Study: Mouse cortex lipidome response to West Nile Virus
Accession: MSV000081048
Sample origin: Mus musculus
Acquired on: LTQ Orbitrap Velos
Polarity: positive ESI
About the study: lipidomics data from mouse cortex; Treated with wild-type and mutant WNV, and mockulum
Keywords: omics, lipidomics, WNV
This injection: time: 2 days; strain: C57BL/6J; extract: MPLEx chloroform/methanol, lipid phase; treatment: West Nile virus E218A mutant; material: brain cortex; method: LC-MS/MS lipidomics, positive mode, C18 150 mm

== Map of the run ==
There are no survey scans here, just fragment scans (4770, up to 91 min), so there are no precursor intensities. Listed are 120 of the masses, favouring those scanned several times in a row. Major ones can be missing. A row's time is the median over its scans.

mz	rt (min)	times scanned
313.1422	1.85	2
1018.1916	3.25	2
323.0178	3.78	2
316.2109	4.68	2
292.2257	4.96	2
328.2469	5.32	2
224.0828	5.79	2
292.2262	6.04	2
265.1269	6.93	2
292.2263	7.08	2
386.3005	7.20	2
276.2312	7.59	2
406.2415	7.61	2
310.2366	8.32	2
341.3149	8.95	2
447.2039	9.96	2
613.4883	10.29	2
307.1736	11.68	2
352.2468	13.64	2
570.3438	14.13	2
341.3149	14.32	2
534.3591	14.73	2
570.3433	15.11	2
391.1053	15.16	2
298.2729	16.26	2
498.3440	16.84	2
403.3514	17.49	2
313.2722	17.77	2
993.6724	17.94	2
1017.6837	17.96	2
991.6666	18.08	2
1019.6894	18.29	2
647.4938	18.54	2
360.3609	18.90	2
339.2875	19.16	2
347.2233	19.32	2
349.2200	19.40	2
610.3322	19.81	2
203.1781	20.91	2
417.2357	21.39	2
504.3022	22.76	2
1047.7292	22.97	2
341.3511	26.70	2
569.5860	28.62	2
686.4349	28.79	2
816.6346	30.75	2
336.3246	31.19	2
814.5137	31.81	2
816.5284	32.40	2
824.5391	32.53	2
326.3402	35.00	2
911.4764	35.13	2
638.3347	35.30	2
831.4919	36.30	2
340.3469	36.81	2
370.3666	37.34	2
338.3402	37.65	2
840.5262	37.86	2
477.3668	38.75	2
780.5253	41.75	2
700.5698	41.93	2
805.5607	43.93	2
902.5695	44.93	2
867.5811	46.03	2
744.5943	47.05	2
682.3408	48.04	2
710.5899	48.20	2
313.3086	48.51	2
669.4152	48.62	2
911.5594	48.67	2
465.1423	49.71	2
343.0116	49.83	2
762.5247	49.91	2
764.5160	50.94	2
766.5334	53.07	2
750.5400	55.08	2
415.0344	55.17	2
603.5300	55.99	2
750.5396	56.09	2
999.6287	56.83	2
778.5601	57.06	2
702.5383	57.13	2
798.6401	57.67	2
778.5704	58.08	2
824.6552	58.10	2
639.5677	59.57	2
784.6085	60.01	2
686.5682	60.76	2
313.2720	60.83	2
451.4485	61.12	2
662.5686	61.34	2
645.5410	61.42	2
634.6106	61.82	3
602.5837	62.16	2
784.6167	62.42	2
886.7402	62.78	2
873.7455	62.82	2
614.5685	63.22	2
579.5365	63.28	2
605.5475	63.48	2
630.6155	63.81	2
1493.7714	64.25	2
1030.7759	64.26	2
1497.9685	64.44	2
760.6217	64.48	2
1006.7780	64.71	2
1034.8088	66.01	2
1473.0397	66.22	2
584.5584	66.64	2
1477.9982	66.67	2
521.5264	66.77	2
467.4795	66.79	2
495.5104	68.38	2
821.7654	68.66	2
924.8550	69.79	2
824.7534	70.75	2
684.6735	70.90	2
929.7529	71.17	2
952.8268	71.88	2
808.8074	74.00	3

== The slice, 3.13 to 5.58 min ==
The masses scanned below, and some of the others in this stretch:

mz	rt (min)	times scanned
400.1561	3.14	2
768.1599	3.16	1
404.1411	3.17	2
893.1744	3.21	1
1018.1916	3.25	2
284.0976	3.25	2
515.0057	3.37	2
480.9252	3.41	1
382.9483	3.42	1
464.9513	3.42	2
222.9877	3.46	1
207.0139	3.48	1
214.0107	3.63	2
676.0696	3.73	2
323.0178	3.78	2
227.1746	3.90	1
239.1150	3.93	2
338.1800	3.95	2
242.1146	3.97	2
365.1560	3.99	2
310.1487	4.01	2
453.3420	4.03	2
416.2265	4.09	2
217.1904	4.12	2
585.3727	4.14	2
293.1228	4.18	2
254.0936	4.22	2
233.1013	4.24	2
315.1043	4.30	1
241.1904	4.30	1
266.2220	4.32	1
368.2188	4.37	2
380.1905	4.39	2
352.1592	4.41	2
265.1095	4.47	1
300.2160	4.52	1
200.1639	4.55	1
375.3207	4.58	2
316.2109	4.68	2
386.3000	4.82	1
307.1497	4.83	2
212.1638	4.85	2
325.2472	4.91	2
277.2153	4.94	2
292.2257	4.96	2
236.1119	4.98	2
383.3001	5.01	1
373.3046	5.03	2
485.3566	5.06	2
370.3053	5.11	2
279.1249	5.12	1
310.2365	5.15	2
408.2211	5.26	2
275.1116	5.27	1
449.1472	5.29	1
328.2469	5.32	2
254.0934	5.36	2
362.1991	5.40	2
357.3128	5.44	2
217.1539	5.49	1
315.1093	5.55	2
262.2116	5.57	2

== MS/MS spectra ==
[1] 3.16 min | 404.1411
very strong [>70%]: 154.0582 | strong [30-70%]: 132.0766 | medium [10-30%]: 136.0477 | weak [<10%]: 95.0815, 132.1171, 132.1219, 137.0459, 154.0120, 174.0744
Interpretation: Unknown.

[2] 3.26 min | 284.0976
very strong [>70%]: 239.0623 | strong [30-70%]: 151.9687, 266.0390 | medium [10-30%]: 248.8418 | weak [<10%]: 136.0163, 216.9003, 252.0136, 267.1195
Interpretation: Composition C10H14N5O5+; not identified further. A better scan would help confirm this. Much of the strong signal is not assigned to this ion.

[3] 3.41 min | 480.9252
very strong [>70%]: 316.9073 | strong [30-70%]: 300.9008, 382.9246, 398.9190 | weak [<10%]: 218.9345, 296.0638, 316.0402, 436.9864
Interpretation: Reads as inorganic or metal-containing ion. (p = 0.65)

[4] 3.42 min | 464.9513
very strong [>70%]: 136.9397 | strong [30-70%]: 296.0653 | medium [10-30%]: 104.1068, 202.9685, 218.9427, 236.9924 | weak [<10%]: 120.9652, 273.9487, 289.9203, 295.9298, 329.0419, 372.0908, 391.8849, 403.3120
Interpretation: Reads as inorganic or metal-containing ion. (p = 0.80)

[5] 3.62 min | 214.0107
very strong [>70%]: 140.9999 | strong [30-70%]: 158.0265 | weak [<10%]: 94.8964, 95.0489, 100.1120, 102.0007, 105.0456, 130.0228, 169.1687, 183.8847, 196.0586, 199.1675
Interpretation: Unassigned.

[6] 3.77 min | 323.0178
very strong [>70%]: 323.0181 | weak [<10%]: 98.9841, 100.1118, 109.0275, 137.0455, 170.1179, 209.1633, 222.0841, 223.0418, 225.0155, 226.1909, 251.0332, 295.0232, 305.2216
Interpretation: Losses from the precursor: CO to 295.0232. Fragments with one fitting formula: 137.0455 C5H5N4O+, 100.1118 C6H14N+.

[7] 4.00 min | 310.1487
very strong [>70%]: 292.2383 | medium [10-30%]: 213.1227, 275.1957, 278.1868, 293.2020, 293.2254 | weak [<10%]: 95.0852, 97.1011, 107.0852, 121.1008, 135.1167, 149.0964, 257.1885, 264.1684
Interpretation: Fragments with one fitting formula: 149.0964 C10H13O+, 135.1167 C10H15+, 121.1008 C9H13+, 107.0852 C8H11+, 97.1011 C7H13+, 95.0852 C7H11+.

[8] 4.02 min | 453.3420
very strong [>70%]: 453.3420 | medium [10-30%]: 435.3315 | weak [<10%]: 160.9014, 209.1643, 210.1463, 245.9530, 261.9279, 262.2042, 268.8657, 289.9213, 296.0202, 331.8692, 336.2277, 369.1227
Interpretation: Tentatively O=C1CCCCC(=O)NCCCCCCNC(=O)CCCCC(=O)NCCCCCCN1 (C24H44N4O4, [M+H]+). A better scan would help confirm this. (p = 0.58).
Chance of each structure for C24H44N4O4 [M+H]+:
- O=C1CCCCC(=O)NCCCCCCNC(=O)CCCCC(=O)NCCCCCCN1, p=0.58
- O=C1CCCCCNC(=O)CCCCCNC(=O)CCCCCNC(=O)CCCCCN1, p=0.07
- none of these, p=0.35
Peaks:
- 209.1643 = C12H21N2O+
- 336.2277 = C18H30N3O3+
- 435.3315 = C24H43N4O3+ (H2O lost)
- 453.3420 = C24H45N4O4+ precursor

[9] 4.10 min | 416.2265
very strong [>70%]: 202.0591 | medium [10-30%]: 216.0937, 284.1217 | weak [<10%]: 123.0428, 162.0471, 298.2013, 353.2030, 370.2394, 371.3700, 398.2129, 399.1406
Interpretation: Composition C20H34NO8+; not identified further. A better scan would help confirm this. Much of the strong signal is not assigned to this ion.

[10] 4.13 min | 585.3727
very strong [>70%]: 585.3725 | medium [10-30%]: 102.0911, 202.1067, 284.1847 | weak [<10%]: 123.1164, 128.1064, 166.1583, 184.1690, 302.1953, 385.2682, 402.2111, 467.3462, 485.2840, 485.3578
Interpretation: Likely formula C30H52N2O9 ([M+H]+, ion C30H53N2O9+). (p = 0.72).
Peaks:
- 102.0911 = C5H12NO+
- 123.1164 = C9H15+
- 128.1064 = C7H14NO+
- 166.1583 = C11H20N+
- 184.1690 = C11H22NO+
- 202.1067 = C9H16NO4+
- 284.1847 = C15H26NO4+
- 302.1953 = C15H28NO5+
- 385.2682 = C20H37N2O5+
- 402.2111 = C19H32NO8+
- 467.3462 = C26H47N2O5+
- 485.2840 = C24H41N2O8+
- 485.3578 = C26H49N2O6+
- 585.3725 = C30H53N2O9+ precursor

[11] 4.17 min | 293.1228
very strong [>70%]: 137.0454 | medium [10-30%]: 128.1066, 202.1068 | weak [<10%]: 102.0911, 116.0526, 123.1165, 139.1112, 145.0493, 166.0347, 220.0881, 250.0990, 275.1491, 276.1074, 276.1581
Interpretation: Fragments with one fitting formula: 137.0454 C5H5N4O+, 102.0911 C5H12NO+. Tentative formulas, best first: C13H17N4O4+, score 0.35.

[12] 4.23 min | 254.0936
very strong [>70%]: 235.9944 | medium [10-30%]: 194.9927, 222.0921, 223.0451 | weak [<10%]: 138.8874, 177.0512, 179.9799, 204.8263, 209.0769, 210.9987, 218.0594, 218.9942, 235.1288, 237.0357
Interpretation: Composition C13H17ClNO2+; not identified further. A better scan would help confirm this. Much of the strong signal is not assigned to this ion.

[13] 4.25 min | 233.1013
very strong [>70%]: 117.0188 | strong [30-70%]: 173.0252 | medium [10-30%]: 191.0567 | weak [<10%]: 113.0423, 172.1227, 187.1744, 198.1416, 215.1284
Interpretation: Likely formula C10H16O6 ([M+H]+, ion C10H17O6+). A better scan would help confirm this. (p = 0.79).
Chance of each structure:
- [5-(acetyloxymethyl)-1,4-dioxan-2-yl]methyl acetate, CC(=O)OCC1COC(COC(C)=O)CO1 as [M+H]+, p=0.13
- [3-(3-acetyloxy-2-hydroxypropoxy)-2-hydroxypropyl] acetate, CC(=O)OCC(O)COCC(O)COC(C)=O as [M+H-H2O]+, p=0.08
- [2-acetyloxy-3-(oxiran-2-ylmethoxy)propyl] acetate, CC(=O)OCC(COCC1CO1)OC(C)=O as [M+H]+, p=0.03
- none of these, p=0.76
Peaks:
- 117.0188 = C4H5O4+

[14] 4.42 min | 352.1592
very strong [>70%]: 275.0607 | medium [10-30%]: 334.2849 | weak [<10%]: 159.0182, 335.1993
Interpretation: Tentative composition C14H26NO9+. A better scan would help confirm this. Much of the strong signal is not assigned to this ion.

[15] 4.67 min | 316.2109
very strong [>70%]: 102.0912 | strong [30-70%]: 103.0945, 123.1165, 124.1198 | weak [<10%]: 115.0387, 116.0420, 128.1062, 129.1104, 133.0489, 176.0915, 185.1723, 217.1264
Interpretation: Tentatively COC(=O)CCC(=O)OCCN1C(C)(C)CC(O)CC1(C)C (C16H29NO5, [M+H]+). A better scan would help confirm this. (p = 0.53).
Chance of each structure for C16H29NO5 [M+H]+:
- COC(=O)CCC(=O)OCCN1C(C)(C)CC(O)CC1(C)C, p=0.53
- C=C(CC(=O)OC)OOCCN1C(C)(C)CC(O)CC1(C)C, p=0.06
- COC(=O)CCC(=O)OCCN1C(C)(C)CCC(O)C1(C)C, p=0.04
- none of these, p=0.37
Peaks:
- 102.0912 = C5H12NO+
- 115.0387 = C5H7O3+
- 123.1165 = C9H15+

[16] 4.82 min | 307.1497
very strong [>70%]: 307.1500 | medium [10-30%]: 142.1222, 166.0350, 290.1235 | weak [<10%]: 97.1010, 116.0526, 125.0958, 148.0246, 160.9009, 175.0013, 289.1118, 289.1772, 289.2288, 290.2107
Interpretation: Losses from the precursor: NH3 to 290.1235. Tentative formulas, best first: C13H27N2O2S2+, score 0.63. The first would be C13H26N2O2S2 as [M+H]+. Under C13H27N2O2S2+: assigned ions: 290.1235 C13H24NO2S2+, 166.0350 C5H12NOS2+, 148.0246 C5H10NS2+, 142.1222 C8H16NO+, 125.0958 C8H13O+, 116.0526 C5H10NS+, 97.1010 C7H13+.

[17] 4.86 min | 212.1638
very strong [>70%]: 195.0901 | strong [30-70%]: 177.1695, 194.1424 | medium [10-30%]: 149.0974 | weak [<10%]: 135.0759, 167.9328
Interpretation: Composition C12H22NO2+; not identified further. A better scan would help confirm this. Much of the strong signal is not assigned to this ion.

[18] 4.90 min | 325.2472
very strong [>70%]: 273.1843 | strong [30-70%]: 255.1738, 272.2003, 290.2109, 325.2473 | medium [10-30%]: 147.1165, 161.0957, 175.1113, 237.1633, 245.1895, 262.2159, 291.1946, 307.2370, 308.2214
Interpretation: Tentative composition C18H33N2O3+. The call may need more than this one scan. (p = 0.67).
Peaks:
- 147.1165 = C11H15+
- 161.0957 = C11H13O+
- 175.1113 = C12H15O+
- 245.1895 = C17H25O+
- 262.2159 = C17H28NO+ (CH5NO2 lost)
- 272.2003 = C18H26NO+ (2 H2O + NH3 lost)
- 290.2109 = C18H28NO2+ (H2O + NH3 lost)
- 307.2370 = C18H31N2O2+ (H2O lost)
- 308.2214 = C18H30NO3+ (NH3 lost)
- 325.2473 = C18H33N2O3+ precursor

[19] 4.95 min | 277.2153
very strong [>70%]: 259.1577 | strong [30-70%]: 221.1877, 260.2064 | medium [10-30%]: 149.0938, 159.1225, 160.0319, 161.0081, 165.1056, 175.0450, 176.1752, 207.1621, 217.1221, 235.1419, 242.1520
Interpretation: Composition C18H29O2+; not identified further. A better scan would help confirm this. Much of the strong signal is not assigned to this ion.

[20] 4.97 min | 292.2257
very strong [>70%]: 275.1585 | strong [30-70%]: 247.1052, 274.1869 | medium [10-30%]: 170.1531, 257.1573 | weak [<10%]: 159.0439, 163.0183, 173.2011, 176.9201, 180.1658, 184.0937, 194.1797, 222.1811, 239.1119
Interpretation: Tentative composition C18H30NO2+. Much of the strong signal is not assigned to this ion.

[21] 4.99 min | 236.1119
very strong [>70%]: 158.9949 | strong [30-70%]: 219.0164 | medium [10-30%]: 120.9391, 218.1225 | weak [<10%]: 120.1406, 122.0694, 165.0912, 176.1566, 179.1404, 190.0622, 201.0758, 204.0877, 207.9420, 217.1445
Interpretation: Tentative composition C9H18NO6+. A better scan would help confirm this. Much of the strong signal is not assigned to this ion.

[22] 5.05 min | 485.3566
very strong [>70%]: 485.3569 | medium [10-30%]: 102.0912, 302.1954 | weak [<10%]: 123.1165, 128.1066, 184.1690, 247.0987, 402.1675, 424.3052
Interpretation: [M+H]+ of C26H48N2O6, probably CC1(C)CC(OC(=O)CCC(=O)OC2CC(C)(C)N(CCO)C(C)(C)C2)CC(C)(C)N1CCO. (p = 0.71).
Chance of each structure for C26H48N2O6 [M+H]+:
- CC1(C)CC(OC(=O)CCC(=O)OC2CC(C)(C)N(CCO)C(C)(C)C2)CC(C)(C)N1CCO, p=0.71
- CCON1C(C)(C)CC(OC(=O)CCC(=O)OC2CC(C)(C)N(OCC)C(C)(C)C2)CC1(C)C, p=0.04
- none of these, p=0.25
Peaks:
- 102.0912 = C5H12NO+
- 123.1165 = C9H15+
- 128.1066 = C7H14NO+
- 184.1690 = C11H22NO+ (*C1CC(C)(C)N(CCO)C(C)(C)C1)
- 302.1954 = C15H28NO5+ (*OC(=O)CCC(=O)OC1CC(C)(C)N(CCO)C(C)(C)C1)
- 485.3569 = C26H49N2O6+ precursor

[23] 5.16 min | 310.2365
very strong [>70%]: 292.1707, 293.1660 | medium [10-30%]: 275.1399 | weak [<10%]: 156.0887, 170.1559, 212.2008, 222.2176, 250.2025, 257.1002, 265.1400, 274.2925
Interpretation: Tentative composition C18H32NO3+. This ion alone may not settle the call. Much of the strong signal is not assigned to this ion.

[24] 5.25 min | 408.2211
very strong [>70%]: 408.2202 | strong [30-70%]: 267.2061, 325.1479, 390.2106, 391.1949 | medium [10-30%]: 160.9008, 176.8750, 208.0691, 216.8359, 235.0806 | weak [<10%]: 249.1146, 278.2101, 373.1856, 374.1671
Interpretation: Losses from the precursor: NH3 to 391.1949, H2O to 390.2106, H2O + NH3 to 373.1856.

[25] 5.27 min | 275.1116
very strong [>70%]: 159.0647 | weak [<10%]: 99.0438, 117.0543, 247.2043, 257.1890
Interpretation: Tentative composition C12H19O7+. (p = 0.70).
Chance of each structure for C12H18O7 [M+H]+:
- 2,3-diacetyloxypropyl 4-oxopentanoate, CC(=O)CCC(=O)OCC(COC(C)=O)OC(C)=O, p=0.25
- CC(=O)CCC(=O)OC(COC(C)=O)COC(C)=O (in silico), p=0.09
- none of these, p=0.66
Peaks:
- 117.0543 = C5H9O3+
- 159.0647 = C7H11O4+

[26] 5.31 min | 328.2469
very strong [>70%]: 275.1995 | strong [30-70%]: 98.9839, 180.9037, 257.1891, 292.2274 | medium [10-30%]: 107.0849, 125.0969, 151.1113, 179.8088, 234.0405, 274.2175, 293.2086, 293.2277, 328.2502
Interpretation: Tentative composition C18H34NO4+.

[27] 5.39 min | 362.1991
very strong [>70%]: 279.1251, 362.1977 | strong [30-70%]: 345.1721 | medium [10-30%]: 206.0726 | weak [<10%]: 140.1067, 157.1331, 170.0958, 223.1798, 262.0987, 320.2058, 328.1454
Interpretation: Fragments with one fitting formula: 170.0958 C12H12N+, 157.1331 C8H17N2O+. Tentative formulas, best first: C20H29ClN3O+, score 0.27.

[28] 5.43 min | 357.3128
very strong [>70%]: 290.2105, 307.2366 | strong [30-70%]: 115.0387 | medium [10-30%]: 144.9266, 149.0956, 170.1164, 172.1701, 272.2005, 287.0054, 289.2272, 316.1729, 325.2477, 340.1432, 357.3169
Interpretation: Fragments with one fitting formula: 115.0387 C5H7O3+.

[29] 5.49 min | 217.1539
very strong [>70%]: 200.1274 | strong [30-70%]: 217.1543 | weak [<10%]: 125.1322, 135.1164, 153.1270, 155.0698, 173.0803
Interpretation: Level 4: C10H20N2O3 | [M+H]+.
Peaks:
- 200.1274 = C10H18NO3+ (NH3 lost)
- 217.1543 = C10H21N2O3+ precursor

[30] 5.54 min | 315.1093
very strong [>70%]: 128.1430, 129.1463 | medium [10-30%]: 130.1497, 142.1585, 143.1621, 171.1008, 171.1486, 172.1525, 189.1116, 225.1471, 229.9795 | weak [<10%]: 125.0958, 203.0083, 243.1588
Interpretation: Fragments with one fitting formula: 128.1430 C8H18N+, 125.0958 C8H13O+.

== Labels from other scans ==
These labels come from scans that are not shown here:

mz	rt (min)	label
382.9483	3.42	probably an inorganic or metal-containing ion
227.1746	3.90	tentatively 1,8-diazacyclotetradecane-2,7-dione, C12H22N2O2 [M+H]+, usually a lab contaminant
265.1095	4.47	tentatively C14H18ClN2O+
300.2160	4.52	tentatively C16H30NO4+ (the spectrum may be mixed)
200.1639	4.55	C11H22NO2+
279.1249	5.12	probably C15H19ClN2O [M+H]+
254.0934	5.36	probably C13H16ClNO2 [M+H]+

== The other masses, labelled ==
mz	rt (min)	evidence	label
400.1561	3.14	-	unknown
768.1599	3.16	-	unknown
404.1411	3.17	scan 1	unknown
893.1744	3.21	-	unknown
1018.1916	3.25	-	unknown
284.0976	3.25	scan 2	probably C10H14N5O5+ (the spectrum may be mixed)
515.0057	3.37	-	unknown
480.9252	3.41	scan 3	probably an inorganic or metal-containing ion
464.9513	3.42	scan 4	probably an inorganic or metal-containing ion
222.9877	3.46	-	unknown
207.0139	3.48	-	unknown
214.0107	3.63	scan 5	unknown
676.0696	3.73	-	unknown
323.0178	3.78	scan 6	unknown
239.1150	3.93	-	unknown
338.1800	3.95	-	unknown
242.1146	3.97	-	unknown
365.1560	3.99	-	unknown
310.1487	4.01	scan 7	unknown
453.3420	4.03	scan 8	tentatively O=C1CCCCC(=O)NCCCCCCNC(=O)CCCCC(=O)NCCCCCCN1, C24H44N4O4 [M+H]+, usually a lab contaminant
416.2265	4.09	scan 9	probably C20H34NO8+ (the spectrum may be mixed)
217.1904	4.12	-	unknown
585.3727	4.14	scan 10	probably C30H52N2O9 [M+H]+
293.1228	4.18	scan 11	unknown
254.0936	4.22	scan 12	probably C13H17ClNO2+ (the spectrum may be mixed)
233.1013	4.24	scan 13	probably C10H16O6 [M+H]+
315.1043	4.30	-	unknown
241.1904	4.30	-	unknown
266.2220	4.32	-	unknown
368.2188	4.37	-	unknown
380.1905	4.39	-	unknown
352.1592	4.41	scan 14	tentatively C14H26NO9+ (the spectrum may be mixed)
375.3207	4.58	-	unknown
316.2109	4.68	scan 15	tentatively COC(=O)CCC(=O)OCCN1C(C)(C)CC(O)CC1(C)C, C16H29NO5 [M+H]+, usually a lab contaminant
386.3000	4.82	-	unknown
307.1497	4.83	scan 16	unknown
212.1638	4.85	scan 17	probably C12H22NO2+ (the spectrum may be mixed)
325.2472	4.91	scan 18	tentatively C18H33N2O3+
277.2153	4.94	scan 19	probably C18H29O2+ (the spectrum may be mixed)
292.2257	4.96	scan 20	tentatively C18H30NO2+ (the spectrum may be mixed)
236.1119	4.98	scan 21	tentatively C9H18NO6+ (the spectrum may be mixed)
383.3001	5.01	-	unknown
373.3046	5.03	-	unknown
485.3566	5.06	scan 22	likely CC1(C)CC(OC(=O)CCC(=O)OC2CC(C)(C)N(CCO)C(C)(C)C2)CC(C)(C)N1CCO, C26H48N2O6 [M+H]+, usually a lab contaminant
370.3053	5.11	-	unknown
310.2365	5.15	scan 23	tentatively C18H32NO3+ (the spectrum may be mixed)
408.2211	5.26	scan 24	unknown
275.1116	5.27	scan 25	tentatively C12H19O7+
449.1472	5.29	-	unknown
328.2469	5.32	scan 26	tentatively C18H34NO4+
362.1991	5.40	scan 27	unknown
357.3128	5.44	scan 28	unknown
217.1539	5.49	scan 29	probably C10H20N2O3 [M+H]+
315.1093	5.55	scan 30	unknown
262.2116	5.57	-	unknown